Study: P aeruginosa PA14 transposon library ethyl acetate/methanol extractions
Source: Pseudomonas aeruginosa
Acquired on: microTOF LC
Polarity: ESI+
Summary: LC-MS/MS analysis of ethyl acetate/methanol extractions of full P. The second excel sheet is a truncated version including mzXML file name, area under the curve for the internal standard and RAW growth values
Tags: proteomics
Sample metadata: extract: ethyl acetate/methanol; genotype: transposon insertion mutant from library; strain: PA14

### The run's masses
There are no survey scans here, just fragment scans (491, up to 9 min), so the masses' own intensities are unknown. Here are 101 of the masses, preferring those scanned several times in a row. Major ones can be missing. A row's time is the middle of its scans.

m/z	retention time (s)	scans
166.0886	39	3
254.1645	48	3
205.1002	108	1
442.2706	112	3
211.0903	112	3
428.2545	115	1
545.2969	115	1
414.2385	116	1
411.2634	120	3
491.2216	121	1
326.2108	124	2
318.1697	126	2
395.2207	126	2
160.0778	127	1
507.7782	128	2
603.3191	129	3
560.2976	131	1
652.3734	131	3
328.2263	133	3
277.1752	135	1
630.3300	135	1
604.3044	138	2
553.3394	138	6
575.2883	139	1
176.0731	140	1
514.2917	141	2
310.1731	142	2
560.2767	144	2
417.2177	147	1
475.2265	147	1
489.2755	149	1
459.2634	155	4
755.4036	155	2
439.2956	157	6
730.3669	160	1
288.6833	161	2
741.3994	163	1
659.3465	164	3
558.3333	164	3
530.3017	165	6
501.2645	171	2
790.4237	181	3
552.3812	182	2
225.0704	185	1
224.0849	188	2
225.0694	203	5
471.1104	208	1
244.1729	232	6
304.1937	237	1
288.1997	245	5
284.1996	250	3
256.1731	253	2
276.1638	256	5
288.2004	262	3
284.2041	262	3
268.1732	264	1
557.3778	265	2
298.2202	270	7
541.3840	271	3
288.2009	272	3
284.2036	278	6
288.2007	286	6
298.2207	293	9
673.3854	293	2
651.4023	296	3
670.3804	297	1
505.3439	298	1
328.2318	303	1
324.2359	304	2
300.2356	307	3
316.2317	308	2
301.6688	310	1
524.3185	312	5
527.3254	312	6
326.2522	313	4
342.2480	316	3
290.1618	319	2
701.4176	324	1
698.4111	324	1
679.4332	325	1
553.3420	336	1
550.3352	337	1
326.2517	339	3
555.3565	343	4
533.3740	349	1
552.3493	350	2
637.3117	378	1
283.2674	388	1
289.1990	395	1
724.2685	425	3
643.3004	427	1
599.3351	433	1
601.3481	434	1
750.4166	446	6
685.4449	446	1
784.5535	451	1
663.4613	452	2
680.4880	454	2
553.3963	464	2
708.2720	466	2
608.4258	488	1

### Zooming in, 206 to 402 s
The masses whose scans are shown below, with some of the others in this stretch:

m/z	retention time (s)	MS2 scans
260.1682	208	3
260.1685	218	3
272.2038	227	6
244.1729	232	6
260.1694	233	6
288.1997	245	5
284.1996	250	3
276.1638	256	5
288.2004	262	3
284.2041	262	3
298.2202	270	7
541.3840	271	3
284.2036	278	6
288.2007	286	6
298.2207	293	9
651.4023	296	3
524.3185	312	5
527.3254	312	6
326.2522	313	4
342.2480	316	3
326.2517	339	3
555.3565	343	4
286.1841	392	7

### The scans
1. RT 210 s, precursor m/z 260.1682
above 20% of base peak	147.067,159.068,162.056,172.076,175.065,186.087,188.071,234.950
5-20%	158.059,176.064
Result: Likely calcium adduct ion: CaC15H26N+.

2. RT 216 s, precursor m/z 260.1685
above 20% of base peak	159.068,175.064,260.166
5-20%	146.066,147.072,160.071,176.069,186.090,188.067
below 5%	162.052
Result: Likely calcium adduct ion: CaC15H26N+.

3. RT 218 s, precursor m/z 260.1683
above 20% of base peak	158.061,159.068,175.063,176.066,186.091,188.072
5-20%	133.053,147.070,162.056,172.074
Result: Likely calcium adduct ion: CaC15H26N+.

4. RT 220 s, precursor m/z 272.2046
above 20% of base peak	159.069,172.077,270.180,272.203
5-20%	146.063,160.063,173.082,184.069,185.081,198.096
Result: Ion formula probably C18H26NO+. A better scan would help confirm this.

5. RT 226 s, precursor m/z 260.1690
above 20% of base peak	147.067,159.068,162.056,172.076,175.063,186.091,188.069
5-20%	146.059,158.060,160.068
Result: Likely calcium adduct ion: CaC15H26N+.

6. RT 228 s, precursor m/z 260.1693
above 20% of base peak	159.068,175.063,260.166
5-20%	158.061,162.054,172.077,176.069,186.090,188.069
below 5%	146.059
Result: Likely calcium adduct ion: CaC15H26N+.

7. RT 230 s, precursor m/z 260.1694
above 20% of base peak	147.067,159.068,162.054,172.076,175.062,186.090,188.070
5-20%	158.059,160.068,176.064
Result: Likely calcium adduct ion: CaC15H26N+.

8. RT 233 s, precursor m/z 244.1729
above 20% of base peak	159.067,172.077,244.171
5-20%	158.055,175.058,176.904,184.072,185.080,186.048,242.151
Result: Likely HHQ, CCCCCCCc1cc(=O)c2ccccc2[nH]1 (C16H21NO, [M+H]+). Likely class: Quinolines and derivatives. A better scan would help confirm this.
Possible structures for C16H21NO [M+H]+ (probability):
HHQ, CCCCCCCc1cc(=O)c2ccccc2[nH]1 0.88
none of these 0.12
Peak formulas, by exact mass:
244.171 C16H22NO+ (precursor)
172.077 C11H10NO+ from *CCc1cc(=O)c2ccccc2[nH]1

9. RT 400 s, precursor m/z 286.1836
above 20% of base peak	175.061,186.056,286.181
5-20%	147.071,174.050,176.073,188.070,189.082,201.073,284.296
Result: Ion formula probably C18H24NO2+. A better scan would help confirm this.
Peak formulas, by exact mass:
286.181 C18H24NO2+ (precursor)
188.070 C11H10NO2+ (C7H14 lost)
186.056 C11H8NO2+ (C7H16 lost)

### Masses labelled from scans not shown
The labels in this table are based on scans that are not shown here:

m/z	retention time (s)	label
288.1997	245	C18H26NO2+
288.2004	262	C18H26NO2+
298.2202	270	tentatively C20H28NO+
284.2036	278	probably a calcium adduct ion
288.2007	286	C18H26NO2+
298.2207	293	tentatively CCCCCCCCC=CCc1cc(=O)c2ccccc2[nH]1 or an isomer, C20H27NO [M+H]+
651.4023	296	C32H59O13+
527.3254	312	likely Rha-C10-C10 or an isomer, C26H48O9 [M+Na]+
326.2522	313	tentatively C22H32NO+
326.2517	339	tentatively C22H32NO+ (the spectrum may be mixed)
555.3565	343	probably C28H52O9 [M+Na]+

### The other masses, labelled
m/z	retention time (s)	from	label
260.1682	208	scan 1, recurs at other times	probably a calcium adduct ion (perhaps background, or a peak's tail)
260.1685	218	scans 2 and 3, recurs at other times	probably a calcium adduct ion (perhaps background, or a peak's tail)
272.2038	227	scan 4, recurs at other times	tentatively C18H26NO+ (perhaps background, or a peak's tail)
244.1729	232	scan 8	likely HHQ, C16H21NO [M+H]+
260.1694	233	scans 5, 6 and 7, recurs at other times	probably a calcium adduct ion (perhaps background, or a peak's tail)
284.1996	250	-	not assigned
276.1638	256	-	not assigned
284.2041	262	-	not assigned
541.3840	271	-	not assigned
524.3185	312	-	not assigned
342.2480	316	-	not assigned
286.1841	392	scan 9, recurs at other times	tentatively C18H24NO2+ (perhaps background, or a peak's tail)